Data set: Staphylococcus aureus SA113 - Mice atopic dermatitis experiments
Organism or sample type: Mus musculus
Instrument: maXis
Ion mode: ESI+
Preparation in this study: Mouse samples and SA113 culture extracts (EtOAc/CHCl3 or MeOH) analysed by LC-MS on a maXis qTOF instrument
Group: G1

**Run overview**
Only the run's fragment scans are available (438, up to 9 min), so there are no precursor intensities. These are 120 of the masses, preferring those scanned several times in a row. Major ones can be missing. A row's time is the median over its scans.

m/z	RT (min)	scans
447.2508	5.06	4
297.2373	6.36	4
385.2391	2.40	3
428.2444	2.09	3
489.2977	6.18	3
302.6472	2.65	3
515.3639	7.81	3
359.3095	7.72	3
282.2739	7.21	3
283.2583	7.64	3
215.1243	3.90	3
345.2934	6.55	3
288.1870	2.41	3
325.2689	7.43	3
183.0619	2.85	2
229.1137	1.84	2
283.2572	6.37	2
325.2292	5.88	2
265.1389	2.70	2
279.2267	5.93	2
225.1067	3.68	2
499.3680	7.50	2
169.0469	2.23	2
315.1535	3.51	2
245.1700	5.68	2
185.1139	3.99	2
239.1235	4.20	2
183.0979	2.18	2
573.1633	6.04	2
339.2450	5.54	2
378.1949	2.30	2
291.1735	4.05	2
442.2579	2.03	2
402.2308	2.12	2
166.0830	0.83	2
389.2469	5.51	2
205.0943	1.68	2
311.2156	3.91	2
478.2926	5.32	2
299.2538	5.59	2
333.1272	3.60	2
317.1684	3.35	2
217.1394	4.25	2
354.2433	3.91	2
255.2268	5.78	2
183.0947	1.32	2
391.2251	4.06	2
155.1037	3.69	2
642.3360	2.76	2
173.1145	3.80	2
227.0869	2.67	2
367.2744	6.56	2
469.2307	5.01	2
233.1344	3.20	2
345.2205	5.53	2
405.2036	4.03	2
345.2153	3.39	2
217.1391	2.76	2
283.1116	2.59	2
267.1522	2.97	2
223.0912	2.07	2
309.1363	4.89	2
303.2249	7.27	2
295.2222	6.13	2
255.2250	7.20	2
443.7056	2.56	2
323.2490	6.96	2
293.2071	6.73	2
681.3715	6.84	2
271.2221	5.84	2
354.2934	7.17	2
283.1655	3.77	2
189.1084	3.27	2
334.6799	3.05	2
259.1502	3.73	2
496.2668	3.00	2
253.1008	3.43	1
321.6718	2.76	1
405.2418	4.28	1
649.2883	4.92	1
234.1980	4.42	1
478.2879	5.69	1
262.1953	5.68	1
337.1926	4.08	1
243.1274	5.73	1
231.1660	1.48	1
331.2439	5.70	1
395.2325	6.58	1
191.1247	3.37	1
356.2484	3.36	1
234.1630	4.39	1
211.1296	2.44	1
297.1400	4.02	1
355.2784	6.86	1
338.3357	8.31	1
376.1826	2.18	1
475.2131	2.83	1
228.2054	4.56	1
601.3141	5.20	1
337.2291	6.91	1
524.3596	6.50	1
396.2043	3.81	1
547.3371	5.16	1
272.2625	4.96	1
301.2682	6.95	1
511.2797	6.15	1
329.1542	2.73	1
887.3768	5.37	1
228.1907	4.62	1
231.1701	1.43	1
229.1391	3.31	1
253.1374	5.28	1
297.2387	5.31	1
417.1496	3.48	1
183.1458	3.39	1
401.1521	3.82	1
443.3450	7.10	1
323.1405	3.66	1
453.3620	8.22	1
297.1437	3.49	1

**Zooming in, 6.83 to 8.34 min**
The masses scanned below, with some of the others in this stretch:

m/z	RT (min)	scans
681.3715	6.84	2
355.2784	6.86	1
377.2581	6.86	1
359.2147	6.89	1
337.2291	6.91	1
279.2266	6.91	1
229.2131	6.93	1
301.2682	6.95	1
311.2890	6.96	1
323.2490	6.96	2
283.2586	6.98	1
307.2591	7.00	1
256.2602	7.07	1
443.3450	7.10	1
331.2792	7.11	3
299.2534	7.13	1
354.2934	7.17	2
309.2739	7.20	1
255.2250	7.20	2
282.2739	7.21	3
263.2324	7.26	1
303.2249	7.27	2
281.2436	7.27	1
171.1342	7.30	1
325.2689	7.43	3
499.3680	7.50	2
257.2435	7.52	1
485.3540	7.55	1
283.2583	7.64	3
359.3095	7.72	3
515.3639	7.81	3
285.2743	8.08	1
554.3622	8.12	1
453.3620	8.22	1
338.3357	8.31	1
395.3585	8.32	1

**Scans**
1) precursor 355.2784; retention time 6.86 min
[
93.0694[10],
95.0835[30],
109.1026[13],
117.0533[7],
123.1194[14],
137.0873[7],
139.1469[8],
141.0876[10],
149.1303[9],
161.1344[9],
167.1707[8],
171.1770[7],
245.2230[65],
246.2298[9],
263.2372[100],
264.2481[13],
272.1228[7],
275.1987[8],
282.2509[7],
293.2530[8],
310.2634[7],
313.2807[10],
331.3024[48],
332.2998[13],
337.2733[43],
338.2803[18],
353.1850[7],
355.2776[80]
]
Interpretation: Losses from the precursor: H2O to 337.2733. By mass alone: 139.1469 C10H19+, 117.0533 C5H9O3+, 109.1026 C8H13+.

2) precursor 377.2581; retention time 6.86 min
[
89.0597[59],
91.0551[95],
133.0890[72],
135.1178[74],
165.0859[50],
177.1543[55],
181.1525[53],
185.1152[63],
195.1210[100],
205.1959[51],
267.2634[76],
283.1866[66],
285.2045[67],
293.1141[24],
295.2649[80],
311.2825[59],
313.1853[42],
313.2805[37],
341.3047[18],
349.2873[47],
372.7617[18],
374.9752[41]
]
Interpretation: By mass alone: 135.1178 C10H15+, 91.0551 C7H7+, 89.0597 C4H9O2+. Often a marker: 91.0551 (benzyl or tropylium), 89.0597 (polyethylene glycol unit); isomers are possible.

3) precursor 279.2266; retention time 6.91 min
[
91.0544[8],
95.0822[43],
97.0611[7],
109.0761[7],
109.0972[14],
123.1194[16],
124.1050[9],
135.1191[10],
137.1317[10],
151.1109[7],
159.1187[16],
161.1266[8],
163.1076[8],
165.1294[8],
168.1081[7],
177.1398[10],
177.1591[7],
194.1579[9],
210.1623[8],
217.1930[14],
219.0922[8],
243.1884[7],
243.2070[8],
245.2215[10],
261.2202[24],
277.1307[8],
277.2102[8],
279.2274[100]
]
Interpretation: Losses from the precursor: H2O to 261.2202, 2 H2O to 243.2070.

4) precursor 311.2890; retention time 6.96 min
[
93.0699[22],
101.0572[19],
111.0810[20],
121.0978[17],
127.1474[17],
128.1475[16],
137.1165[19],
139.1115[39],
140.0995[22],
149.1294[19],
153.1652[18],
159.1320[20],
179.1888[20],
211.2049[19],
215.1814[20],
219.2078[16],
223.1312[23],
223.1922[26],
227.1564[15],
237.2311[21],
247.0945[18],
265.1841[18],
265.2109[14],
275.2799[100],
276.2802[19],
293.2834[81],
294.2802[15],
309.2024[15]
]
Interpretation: Losses from the precursor: H2O to 293.2834.

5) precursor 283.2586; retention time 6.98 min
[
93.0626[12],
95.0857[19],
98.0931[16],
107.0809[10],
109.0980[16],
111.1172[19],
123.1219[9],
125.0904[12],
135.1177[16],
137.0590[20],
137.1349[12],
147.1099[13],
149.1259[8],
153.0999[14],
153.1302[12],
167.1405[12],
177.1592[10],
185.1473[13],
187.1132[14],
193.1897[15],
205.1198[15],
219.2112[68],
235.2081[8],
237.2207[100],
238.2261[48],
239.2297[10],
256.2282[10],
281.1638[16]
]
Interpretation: Losses from the precursor: C2H6O to 237.2207.

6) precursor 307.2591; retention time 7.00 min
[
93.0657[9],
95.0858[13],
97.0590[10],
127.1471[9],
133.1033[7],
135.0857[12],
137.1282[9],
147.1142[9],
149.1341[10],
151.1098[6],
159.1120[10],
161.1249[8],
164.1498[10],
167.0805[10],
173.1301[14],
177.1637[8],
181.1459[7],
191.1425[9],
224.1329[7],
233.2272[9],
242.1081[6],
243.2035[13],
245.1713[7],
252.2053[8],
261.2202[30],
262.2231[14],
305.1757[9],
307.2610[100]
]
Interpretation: Losses from the precursor: C2H6O to 261.2202. By mass alone: 127.1471 C9H19+.

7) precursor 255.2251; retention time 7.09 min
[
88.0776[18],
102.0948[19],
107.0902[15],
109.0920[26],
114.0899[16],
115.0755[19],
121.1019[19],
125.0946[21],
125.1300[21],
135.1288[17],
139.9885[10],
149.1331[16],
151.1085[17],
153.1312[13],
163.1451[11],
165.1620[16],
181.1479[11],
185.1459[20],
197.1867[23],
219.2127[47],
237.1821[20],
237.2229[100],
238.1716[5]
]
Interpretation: Not annotated.

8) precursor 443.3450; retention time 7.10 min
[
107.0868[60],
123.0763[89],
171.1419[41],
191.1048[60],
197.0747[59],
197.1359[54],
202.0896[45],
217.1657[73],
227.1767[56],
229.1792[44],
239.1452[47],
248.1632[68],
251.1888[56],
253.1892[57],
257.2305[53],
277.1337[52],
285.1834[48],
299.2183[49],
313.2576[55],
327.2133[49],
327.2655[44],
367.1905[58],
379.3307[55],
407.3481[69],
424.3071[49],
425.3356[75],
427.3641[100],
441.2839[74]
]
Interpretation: Losses from the precursor: H2O to 425.3356, CH2O2 + H2O to 379.3307. By mass alone: 107.0868 C8H11+.

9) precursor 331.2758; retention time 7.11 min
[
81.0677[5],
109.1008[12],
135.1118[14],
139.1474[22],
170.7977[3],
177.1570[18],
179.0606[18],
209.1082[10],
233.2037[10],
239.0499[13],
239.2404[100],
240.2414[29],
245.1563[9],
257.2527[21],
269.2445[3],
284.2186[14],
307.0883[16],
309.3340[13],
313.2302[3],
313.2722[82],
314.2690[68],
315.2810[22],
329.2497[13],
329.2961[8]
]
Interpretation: By mass alone: 139.1474 C10H19+.

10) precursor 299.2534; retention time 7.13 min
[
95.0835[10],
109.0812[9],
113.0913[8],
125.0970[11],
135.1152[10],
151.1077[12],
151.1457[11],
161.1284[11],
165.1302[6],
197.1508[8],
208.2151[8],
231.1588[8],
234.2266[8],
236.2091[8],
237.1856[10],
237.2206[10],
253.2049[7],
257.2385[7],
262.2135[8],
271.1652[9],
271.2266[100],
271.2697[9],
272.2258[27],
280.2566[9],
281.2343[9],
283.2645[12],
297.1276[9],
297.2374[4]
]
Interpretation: Candidate ion formulas, none certain: C18H35O3+, score 0.12. Losses from the precursor: C2H4 to 271.2266.

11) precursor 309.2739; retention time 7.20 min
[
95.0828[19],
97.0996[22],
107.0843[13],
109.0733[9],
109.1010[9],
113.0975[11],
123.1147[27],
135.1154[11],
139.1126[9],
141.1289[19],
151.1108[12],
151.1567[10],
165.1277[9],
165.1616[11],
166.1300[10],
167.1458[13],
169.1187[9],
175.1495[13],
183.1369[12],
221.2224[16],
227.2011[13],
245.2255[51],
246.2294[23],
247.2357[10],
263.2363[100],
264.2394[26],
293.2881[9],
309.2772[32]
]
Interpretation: Likely the lipid FA 18:2 ethyl ester (C20H36O2, [M+H]+). Estimated probability 0.74.
Assigned peaks:
107.0843 C8H11+
109.1010 C8H13+
113.0975 C7H13O+ (loss of C13H24O)
139.1126 C9H15O+ (loss of C11H22O)
141.1289 C9H17O+ (loss of C11H20O)
151.1108 C10H15O+ (loss of C10H22O)
165.1277 C11H17O+ (loss of C9H20O)
183.1369 C11H19O2+ (loss of C9H18)
227.2011 C14H27O2+ (loss of C6H10)
245.2255 C18H29+
263.2363 C18H31O+ (loss of C2H6O)
309.2772 C20H37O2+ (precursor)

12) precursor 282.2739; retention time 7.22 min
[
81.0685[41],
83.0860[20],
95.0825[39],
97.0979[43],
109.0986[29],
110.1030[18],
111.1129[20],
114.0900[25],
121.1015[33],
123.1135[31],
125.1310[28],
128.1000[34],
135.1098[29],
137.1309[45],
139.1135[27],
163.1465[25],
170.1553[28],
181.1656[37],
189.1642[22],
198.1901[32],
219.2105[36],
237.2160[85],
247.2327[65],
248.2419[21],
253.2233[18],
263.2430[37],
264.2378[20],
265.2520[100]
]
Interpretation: No confident match or formula.

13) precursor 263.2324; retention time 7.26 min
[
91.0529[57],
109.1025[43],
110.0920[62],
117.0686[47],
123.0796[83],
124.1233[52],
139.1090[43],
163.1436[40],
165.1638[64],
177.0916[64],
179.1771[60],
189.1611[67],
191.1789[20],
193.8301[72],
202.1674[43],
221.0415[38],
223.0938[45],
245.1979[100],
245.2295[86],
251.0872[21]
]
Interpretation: Ion formula probably C18H31O+. Possibly formed in the source.

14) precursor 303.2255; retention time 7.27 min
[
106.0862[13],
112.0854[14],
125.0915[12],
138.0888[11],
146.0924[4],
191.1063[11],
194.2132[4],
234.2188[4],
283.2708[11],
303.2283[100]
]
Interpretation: Ion formula probably C18H32NaO2+. Another ion of the same compound would help confirm this.

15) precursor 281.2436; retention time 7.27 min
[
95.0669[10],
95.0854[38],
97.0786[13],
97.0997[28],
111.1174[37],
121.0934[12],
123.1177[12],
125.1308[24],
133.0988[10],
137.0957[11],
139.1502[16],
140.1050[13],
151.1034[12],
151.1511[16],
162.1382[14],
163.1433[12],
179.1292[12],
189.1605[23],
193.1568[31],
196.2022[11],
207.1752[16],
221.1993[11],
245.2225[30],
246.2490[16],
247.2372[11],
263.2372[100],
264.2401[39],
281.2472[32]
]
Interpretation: Tentatively the lipid FA 18:2 (C18H32O2, [M+H]+).

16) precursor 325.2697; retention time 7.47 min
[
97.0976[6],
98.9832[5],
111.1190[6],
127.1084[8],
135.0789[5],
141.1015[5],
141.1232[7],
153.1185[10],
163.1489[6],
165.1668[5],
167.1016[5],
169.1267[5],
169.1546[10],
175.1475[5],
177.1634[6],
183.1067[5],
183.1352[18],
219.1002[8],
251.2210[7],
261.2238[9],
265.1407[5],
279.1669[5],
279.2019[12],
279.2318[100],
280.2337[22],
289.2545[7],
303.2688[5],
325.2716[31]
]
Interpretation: Candidate ion formulas, none certain: C20H37O3+, score 0.20. Losses from the precursor: C2H6O to 279.2318. By mass alone: 163.1489 C12H19+.

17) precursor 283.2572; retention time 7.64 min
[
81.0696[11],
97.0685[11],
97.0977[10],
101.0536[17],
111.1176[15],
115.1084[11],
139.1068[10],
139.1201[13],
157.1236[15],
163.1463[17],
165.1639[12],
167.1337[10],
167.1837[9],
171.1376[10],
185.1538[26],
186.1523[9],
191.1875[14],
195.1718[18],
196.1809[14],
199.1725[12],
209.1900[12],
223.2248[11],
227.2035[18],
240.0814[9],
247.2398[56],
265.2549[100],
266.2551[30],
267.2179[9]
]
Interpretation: Losses from the precursor: 2 H2O to 247.2398.

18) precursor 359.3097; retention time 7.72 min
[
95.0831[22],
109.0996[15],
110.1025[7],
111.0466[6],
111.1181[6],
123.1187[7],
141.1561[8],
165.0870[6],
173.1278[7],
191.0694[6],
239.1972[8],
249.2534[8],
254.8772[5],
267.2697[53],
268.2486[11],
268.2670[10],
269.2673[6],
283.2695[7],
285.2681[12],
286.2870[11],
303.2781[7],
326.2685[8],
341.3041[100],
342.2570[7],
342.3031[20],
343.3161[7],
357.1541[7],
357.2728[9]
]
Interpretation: Tentatively the lipid MG 18:0 (C21H42O4, [M+H]+). Estimated probability 0.66.
Assigned peaks:
111.1181 C8H15+
123.1187 C9H15+
267.2697 C18H35O+ (loss of C3H8O3)
341.3041 C21H41O3+ (loss of H2O)

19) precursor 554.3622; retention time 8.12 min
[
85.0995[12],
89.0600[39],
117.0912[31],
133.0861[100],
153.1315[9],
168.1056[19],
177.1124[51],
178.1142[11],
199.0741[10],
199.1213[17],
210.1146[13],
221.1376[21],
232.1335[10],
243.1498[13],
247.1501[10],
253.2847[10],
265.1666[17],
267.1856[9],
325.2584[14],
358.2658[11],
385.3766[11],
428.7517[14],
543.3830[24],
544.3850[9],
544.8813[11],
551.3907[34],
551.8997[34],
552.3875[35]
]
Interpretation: By mass alone: 89.0600 C4H9O2+. Often a marker: 89.0600 (polyethylene glycol unit); isomers are possible.

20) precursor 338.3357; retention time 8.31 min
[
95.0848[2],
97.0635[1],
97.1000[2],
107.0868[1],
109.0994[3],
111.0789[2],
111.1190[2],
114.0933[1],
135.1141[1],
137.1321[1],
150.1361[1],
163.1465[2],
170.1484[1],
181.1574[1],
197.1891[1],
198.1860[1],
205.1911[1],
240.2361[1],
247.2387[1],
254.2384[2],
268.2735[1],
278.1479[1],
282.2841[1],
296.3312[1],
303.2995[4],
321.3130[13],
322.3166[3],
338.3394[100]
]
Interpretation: The ion is C22H44NO+. This scan alone may not settle the call.

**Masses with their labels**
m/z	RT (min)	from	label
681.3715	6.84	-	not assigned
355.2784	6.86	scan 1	not assigned
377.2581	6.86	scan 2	not assigned
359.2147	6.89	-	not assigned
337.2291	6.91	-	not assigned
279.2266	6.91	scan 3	not assigned
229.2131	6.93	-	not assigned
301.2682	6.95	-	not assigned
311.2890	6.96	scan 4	not assigned
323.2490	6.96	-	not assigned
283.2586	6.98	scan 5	not assigned
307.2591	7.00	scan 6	not assigned
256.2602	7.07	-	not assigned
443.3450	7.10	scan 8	not assigned
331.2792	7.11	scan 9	not assigned
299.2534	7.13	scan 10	not assigned
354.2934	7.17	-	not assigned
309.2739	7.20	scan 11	likely FA 18:2 ethyl ester, C20H36O2 [M+H]+
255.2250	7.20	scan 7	not assigned
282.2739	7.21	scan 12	not assigned
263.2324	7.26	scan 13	tentatively C18H31O+
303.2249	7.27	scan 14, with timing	probably [M+Na]+ of the molecule that gives 281.2436 (tentatively FA 18:2)
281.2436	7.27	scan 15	tentatively FA 18:2, C18H32O2 [M+H]+
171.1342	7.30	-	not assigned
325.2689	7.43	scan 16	not assigned
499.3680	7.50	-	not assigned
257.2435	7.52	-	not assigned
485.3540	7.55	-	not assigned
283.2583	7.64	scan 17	not assigned
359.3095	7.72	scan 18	tentatively MG 18:0, C21H42O4 [M+H]+
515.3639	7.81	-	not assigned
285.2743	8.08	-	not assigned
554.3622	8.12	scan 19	not assigned
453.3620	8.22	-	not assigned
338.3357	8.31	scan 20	probably C22H44NO+
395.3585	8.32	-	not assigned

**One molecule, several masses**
- At 7.27 min, 2 masses probably come from one molecule, tentatively FA 18:2 (C18H32O2): 281.2436 [M+H]+ and 303.2249 [M+Na]+.